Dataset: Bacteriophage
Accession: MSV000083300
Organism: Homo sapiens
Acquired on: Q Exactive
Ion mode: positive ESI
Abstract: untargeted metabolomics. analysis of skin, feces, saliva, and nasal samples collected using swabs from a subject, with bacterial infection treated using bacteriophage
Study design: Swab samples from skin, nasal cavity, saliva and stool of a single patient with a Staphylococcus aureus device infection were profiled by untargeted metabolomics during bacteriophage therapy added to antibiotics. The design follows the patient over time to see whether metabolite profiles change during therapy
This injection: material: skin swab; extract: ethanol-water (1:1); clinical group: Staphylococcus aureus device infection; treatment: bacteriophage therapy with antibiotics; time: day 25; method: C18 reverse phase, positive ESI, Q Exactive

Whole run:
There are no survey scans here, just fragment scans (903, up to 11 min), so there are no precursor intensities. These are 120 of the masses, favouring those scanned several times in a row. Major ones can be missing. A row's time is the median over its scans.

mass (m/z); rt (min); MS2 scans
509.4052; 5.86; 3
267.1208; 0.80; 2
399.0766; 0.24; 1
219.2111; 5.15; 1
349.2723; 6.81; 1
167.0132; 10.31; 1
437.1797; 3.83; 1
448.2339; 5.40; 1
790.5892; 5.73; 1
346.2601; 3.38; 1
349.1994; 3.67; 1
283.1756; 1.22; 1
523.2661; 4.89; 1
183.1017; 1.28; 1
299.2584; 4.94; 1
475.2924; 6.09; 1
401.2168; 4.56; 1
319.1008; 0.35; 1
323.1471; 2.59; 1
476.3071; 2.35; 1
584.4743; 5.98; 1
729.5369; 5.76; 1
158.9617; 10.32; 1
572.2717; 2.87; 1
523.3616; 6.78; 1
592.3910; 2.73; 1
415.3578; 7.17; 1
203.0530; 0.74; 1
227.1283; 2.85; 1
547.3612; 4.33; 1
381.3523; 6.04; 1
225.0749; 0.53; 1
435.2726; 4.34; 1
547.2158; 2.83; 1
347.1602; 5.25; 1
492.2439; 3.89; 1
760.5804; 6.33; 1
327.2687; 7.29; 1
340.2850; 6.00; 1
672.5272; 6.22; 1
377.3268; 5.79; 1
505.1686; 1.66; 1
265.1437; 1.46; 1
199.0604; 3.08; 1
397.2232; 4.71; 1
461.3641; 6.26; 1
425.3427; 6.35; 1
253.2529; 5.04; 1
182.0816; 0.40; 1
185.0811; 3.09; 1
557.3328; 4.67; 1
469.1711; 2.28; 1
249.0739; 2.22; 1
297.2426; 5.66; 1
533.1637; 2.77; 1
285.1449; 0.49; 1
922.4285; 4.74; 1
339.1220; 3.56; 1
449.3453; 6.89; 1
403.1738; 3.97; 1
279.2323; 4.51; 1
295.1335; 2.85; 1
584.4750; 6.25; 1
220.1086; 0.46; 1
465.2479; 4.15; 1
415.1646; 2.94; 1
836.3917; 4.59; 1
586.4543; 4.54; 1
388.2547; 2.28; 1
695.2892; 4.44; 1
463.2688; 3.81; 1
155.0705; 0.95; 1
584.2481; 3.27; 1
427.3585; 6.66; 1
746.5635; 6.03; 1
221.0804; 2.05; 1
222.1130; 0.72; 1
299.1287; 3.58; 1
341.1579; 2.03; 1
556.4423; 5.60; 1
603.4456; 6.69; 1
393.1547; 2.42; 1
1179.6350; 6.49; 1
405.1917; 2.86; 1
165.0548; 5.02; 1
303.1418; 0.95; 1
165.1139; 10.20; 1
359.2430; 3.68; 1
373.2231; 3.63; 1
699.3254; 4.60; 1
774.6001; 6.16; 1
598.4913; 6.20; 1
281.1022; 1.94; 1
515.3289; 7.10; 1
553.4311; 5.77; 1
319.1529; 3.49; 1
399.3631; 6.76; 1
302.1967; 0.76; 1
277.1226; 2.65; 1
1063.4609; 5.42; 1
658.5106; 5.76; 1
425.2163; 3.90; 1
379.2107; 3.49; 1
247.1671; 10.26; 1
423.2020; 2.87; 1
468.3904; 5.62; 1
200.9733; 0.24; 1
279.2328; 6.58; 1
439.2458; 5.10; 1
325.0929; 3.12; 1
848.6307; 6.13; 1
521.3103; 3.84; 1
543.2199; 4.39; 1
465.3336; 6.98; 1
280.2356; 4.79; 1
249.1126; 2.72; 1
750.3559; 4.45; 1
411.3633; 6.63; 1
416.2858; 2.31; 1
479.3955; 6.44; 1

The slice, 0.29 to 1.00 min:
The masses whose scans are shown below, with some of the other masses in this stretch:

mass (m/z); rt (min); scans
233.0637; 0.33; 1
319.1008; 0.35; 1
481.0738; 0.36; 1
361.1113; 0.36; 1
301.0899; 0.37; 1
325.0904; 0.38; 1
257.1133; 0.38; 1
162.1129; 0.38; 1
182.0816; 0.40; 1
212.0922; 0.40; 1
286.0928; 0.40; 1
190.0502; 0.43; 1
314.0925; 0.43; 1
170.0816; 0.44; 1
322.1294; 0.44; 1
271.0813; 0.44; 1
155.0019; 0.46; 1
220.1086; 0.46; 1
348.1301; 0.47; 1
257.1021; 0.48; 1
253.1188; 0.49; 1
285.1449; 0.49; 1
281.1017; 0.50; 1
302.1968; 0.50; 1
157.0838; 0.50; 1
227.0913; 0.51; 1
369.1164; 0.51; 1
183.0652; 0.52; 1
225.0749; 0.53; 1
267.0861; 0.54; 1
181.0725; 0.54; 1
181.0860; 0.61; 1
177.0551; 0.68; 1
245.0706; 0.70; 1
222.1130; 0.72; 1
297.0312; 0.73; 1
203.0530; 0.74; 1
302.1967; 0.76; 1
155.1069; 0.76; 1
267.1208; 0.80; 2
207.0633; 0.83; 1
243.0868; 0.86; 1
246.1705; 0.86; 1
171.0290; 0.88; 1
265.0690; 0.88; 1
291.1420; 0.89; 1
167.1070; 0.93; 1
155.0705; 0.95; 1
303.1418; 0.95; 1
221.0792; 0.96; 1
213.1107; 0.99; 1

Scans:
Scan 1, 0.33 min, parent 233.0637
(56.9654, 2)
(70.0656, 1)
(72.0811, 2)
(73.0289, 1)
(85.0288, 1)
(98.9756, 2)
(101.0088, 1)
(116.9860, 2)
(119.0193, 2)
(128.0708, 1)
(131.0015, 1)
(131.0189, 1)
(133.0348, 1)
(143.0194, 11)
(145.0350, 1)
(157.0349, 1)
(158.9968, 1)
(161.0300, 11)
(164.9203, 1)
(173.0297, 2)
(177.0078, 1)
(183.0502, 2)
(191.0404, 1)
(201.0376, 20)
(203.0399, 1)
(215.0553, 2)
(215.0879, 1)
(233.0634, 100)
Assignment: Ion C7H14NaO7+, likely [M+Na]+ of C7H14O7; structure open.
Peaks: 73.0289 = C3H5O2+; 85.0288 = C4H5O2+; 183.0502 = C5H11O7+ (loss of C2H3Na); 201.0376 = C6H10NaO6+ (loss of CH4O); 233.0634 = C7H14NaO7+ precursor
Structure candidates for C7H14O7 [M+Na]+, most likely first: 0.19 1-methoxycyclohexane-1,2,3,4,5,6-hexol, COC1(O)C(O)C(O)C(O)C(O)C1O; 0.09 6-(hydroxymethyl)-2-methoxyoxane-2,3,4,5-tetrol, COC1(O)OC(CO)C(O)C(O)C1O; 0.04 6-(hydroxymethyl)-6-methoxyoxane-2,3,4,5-tetrol, COC1(CO)OC(O)C(O)C(O)C1O; 0.04 2-(hydroxymethyl)-6-methoxyoxane-2,3,4,5-tetrol, COC1OC(O)(CO)C(O)C(O)C1O; 0.64 other

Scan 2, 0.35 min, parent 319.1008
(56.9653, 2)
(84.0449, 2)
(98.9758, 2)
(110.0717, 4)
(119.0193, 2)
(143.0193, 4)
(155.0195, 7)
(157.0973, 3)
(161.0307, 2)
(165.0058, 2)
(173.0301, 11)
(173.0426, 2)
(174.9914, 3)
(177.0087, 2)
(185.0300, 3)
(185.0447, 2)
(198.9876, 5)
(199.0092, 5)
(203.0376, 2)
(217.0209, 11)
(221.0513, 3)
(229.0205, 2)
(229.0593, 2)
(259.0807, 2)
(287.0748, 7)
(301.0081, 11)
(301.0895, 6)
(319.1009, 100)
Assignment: Composition C11H20NaO9+; not identified further. This scan alone may not settle the call.

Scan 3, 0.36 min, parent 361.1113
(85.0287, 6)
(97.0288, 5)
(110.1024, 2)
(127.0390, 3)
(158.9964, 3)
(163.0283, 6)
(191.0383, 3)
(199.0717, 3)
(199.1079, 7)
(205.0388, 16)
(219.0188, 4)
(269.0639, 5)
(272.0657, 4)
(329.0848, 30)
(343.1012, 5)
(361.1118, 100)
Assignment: Ion C13H22NaO10+, likely [M+Na]+ of C13H22O10; structure open.
Peaks: 85.0287 = C4H5O2+; 97.0288 = C5H5O2+; 127.0390 = C6H7O3+; 269.0639 = C10H14NaO7+ (loss of C3H8O3); 329.0848 = C12H18NaO9+ (loss of CH4O); 343.1012 = C13H20NaO9+ (loss of H2O); 361.1118 = C13H22NaO10+ precursor

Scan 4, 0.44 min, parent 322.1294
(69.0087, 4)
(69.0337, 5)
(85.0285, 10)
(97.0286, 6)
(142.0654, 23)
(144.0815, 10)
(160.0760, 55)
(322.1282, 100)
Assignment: Composition C16H20NO6+; not identified further.
Peaks: 69.0337 = C4H5O+; 85.0285 = C4H5O2+; 97.0286 = C5H5O2+; 142.0654 = C10H8N+; 144.0815 = C10H10N+; 160.0760 = C10H10NO+; 322.1282 = C16H20NO6+ precursor

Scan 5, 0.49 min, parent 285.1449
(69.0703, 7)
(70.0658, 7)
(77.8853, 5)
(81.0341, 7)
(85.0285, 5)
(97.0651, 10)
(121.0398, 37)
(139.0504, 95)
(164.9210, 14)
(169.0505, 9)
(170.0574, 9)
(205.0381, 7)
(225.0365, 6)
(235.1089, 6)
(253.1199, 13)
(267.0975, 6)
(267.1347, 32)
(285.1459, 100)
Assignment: Composition C13H21N2O5+; not identified further.
Peaks: 69.0703 = C5H9+; 70.0658 = C4H8N+; 81.0341 = C5H5O+; 85.0285 = C4H5O2+; 97.0651 = C6H9O+; 121.0398 = C6H5N2O+; 139.0504 = C6H7N2O2+; 169.0505 = C8H9O4+; 235.1089 = C12H15N2O3+; 267.1347 = C13H19N2O4+ (loss of H2O); 285.1459 = C13H21N2O5+ precursor

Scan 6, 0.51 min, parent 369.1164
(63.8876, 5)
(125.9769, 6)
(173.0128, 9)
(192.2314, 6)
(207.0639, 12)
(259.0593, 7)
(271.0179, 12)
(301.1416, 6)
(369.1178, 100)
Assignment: Ion formula probably C15H22NaO9+.

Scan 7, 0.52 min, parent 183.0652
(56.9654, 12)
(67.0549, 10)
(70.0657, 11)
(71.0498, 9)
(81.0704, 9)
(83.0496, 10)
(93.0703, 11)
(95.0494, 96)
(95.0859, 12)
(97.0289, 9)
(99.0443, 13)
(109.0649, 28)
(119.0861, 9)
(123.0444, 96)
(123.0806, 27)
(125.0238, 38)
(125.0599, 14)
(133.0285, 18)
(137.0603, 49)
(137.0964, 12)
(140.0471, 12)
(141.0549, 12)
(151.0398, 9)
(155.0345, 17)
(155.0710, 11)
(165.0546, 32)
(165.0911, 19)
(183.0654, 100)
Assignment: The ion is best explained as C9H11O4+.
Peaks: 67.0549 = C5H7+; 71.0498 = C4H7O+; 81.0704 = C6H9+; 83.0496 = C5H7O+; 93.0703 = C7H9+ (loss of C2H2O4); 95.0494 = C6H7O+ (loss of C3H4O3); 95.0859 = C7H11+ (loss of C2O4); 97.0289 = C5H5O2+ (loss of C4H6O2); 99.0443 = C5H7O2+ (loss of C4H4O2); 109.0649 = C7H9O+ (loss of C2H2O3); 123.0444 = C7H7O2+ (loss of C2H4O2); 125.0238 = C6H5O3+ (loss of C3H6O); 125.0599 = C7H9O2+ (loss of C2H2O2); 133.0285 = C8H5O2+; 137.0603 = C8H9O2+ (loss of CH2O2); 140.0471 = C7H8O3+•; 141.0549 = C7H9O3+ (loss of C2H2O); 151.0398 = C8H7O3+ (loss of CH4O); 155.0345 = C7H7O4+ (loss of C2H4); 155.0710 = C8H11O3+ (loss of CO); 165.0546 = C9H9O3+ (loss of H2O); 183.0654 = C9H11O4+ precursor

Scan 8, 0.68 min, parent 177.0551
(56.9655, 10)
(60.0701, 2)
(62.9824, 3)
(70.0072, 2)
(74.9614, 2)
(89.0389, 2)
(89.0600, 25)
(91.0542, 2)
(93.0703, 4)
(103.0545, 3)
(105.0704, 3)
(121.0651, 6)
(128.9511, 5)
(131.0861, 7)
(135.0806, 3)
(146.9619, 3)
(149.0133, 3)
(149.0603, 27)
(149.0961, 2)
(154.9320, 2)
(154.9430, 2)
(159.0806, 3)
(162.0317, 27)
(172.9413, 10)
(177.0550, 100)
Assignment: Composition C10H9O3+; not identified further.
Peaks: 89.0389 = C7H5+ (loss of C3H4O3); 91.0542 = C7H7+ (loss of C3H2O3); 93.0703 = C7H9+ (loss of C3O3); 103.0545 = C8H7+ (loss of C2H2O3); 105.0704 = C8H9+ (loss of C2O3); 121.0651 = C8H9O+ (loss of C2O2); 149.0603 = C9H9O2+ (loss of CO); 162.0317 = C9H6O3+•; 177.0550 = C10H9O3+ precursor

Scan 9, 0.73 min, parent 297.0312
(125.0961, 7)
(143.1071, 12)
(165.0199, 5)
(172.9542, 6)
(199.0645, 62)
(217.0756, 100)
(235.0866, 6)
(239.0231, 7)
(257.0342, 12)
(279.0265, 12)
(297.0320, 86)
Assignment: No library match. Formula: undetermined. Neutral losses: SO3 to 217.0756.

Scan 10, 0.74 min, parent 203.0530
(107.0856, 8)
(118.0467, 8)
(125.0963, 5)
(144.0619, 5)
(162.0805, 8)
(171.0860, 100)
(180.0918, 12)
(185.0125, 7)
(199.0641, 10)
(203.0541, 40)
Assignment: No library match. Formula: undetermined.

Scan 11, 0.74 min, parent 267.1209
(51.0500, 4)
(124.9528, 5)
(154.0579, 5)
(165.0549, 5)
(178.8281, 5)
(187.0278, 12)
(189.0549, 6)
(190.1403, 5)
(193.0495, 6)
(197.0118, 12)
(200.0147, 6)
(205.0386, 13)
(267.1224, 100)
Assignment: Ion formula probably C12H20NaO5+. This scan alone may not settle the call.

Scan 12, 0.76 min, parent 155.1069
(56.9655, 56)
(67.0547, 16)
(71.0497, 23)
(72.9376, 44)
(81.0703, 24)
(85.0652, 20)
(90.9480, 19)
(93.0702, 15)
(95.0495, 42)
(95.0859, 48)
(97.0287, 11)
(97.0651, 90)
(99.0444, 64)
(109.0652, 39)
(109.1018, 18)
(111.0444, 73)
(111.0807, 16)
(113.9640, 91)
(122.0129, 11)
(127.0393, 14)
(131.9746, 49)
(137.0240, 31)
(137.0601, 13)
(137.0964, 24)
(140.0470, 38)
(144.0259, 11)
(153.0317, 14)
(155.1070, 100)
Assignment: Ion C9H15O2+, likely [M+H]+ of C9H14O2; structure open.
Peaks: 67.0547 = C5H7+ (loss of C4H8O2); 71.0497 = C4H7O+ (loss of C5H8O); 81.0703 = C6H9+ (loss of C3H6O2); 85.0652 = C5H9O+ (loss of C4H6O); 93.0702 = C7H9+ (loss of C2H6O2); 95.0495 = C6H7O+ (loss of C3H8O); 95.0859 = C7H11+ (loss of C2H4O2); 97.0287 = C5H5O2+ (loss of C4H10); 97.0651 = C6H9O+ (loss of C3H6O); 99.0444 = C5H7O2+ (loss of C4H8); 109.0652 = C7H9O+ (loss of C2H6O); 109.1018 = C8H13+ (loss of CH2O2); 111.0444 = C6H7O2+ (loss of C3H8); 111.0807 = C7H11O+ (loss of C2H4O); 137.0964 = C9H13O+ (loss of H2O); 155.1070 = C9H15O2+ precursor

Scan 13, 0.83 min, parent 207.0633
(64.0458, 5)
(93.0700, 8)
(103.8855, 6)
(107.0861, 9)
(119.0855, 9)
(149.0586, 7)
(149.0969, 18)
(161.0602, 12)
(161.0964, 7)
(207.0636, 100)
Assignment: Composition C9H12NaO4+; not identified further. Another ion of the same compound would help confirm this.

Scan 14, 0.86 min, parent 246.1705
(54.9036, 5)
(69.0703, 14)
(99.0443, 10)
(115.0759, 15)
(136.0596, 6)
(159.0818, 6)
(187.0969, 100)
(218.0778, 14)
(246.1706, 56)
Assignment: Ion C12H24NO4+, likely [M]+ of C12H24NO4; structure open.
Peaks: 69.0703 = C5H9+; 99.0443 = C5H7O2+; 115.0759 = C6H11O2+; 187.0969 = C9H15O4+ (loss of C3H9N); 246.1706 = C12H24NO4+ precursor

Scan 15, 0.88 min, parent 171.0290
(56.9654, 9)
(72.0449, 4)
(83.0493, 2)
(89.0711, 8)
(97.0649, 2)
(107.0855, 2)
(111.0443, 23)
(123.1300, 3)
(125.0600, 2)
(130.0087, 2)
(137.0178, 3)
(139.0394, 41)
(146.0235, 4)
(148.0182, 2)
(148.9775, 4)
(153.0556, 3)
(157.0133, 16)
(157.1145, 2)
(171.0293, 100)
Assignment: Ion formula probably C7H7O5+. The call may need more than this one scan.

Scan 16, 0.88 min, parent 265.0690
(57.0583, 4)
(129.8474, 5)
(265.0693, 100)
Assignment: Composition C11H14NaO6+; not identified further. Another ion of the same compound would help confirm this.

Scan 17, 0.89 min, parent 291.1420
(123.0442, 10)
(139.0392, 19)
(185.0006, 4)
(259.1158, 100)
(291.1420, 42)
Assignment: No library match. Candidate ion formulas, none certain: C11H24NaO7+ 0.47; C17H23O2S+ 0.08. Neutral losses: CH4O to 259.1158. Low-mass fragments fit 123.0442 C7H7O2+.

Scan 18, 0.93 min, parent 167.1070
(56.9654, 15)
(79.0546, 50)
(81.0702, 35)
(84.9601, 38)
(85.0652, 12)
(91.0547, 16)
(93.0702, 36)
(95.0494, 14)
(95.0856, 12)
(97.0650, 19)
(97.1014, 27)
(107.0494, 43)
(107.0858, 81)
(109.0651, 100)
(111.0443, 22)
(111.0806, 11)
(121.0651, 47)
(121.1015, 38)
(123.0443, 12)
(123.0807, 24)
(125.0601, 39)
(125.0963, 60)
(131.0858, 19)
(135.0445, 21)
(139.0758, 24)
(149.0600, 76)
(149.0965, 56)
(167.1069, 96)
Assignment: Ion C10H15O2+, likely [M+H]+ of C10H14O2; structure open.
Peaks: 79.0546 = C6H7+ (loss of C4H8O2); 81.0702 = C6H9+ (loss of C4H6O2); 85.0652 = C5H9O+ (loss of C5H6O); 91.0547 = C7H7+ (loss of C3H8O2); 93.0702 = C7H9+ (loss of C3H6O2); 95.0494 = C6H7O+ (loss of C4H8O); 95.0856 = C7H11+ (loss of C3H4O2); 97.0650 = C6H9O+ (loss of C4H6O); 97.1014 = C7H13+ (loss of C3H2O2); 107.0494 = C7H7O+ (loss of C3H8O); 107.0858 = C8H11+ (loss of C2H4O2); 109.0651 = C7H9O+ (loss of C3H6O); 111.0443 = C6H7O2+ (loss of C4H8); 111.0806 = C7H11O+ (loss of C3H4O); 121.0651 = C8H9O+ (loss of C2H6O); 121.1015 = C9H13+ (loss of CH2O2); 123.0443 = C7H7O2+ (loss of C3H8); 123.0807 = C8H11O+ (loss of C2H4O); 125.0601 = C7H9O2+ (loss of C3H6); 125.0963 = C8H13O+ (loss of C2H2O); 131.0858 = C10H11+ (loss of 2 H2O); 139.0758 = C8H11O2+ (loss of C2H4); 149.0965 = C10H13O+ (loss of H2O); 167.1069 = C10H15O2+ precursor

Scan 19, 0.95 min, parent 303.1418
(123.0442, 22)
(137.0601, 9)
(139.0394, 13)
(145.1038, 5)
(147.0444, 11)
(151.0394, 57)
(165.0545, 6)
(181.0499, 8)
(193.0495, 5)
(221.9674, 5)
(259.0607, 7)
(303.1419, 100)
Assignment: Ion formula probably C12H24NaO7+. Another ion of the same compound would help confirm this.
Peaks: 123.0442 = C7H7O2+; 137.0601 = C8H9O2+; 139.0394 = C7H7O3+; 147.0444 = C9H7O2+; 151.0394 = C8H7O3+; 165.0545 = C9H9O3+; 303.1419 = C12H24NaO7+ precursor

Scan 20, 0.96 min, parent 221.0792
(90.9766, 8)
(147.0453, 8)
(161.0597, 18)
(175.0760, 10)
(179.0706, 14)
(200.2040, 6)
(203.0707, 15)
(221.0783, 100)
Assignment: Ion formula probably C10H14NaO4+. This scan alone may not settle the call.
Peaks: 147.0453 = C9H7O2+; 161.0597 = C10H9O2+; 179.0706 = C10H11O3+; 221.0783 = C10H14NaO4+ precursor

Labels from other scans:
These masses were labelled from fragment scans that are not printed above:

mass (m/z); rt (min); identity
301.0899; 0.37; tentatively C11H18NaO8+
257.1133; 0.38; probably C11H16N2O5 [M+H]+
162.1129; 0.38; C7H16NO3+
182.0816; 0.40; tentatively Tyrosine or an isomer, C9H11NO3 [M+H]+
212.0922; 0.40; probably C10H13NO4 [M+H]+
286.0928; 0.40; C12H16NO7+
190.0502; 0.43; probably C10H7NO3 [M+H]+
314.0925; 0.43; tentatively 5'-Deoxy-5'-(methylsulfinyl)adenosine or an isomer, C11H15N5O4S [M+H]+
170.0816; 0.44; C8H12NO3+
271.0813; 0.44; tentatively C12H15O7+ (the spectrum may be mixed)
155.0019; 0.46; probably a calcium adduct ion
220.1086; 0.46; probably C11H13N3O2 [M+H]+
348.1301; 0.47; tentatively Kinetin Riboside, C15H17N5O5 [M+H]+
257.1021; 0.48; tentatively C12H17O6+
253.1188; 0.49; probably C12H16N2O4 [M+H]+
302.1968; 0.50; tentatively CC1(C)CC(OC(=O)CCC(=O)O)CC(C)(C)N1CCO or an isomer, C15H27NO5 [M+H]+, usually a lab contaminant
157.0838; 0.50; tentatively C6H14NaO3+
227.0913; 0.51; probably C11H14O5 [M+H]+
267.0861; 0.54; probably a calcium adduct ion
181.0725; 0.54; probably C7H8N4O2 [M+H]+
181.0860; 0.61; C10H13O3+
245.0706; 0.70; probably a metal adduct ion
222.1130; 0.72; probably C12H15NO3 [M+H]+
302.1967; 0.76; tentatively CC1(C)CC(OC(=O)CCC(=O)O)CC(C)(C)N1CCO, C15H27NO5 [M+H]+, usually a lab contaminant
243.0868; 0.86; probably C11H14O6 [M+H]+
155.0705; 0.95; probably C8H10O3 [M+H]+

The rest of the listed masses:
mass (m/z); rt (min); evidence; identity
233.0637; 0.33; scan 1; probably C7H14O7 [M+Na]+
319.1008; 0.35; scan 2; probably C11H20NaO9+
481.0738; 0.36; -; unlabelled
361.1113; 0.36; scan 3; probably C13H22O10 [M+Na]+
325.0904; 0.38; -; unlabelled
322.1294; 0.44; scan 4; C16H20NO6+
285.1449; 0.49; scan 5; C13H21N2O5+
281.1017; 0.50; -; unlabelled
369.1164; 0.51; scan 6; tentatively C15H22NaO9+
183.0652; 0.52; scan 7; C9H11O4+
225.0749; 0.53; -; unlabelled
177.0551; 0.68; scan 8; C10H9O3+
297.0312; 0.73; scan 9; unlabelled
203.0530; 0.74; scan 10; unlabelled
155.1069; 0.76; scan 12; probably C9H14O2 [M+H]+
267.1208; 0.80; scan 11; tentatively C12H20NaO5+
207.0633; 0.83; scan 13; probably C9H12NaO4+
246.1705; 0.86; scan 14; probably C12H24NO4 [M]+
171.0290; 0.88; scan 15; tentatively C7H7O5+
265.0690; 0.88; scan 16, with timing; probably [M+Na]+ of the molecule that gives 243.0868 (C11H14O6)
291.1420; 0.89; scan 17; unlabelled
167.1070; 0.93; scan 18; probably C10H14O2 [M+H]+
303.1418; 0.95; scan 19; tentatively C12H24NaO7+
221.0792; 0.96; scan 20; tentatively C10H14NaO4+
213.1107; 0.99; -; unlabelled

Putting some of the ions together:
- At 0.86 min, 2 masses probably come from one molecule, C11H14O6: 243.0868 [M+H]+ and 265.0690 [M+Na]+.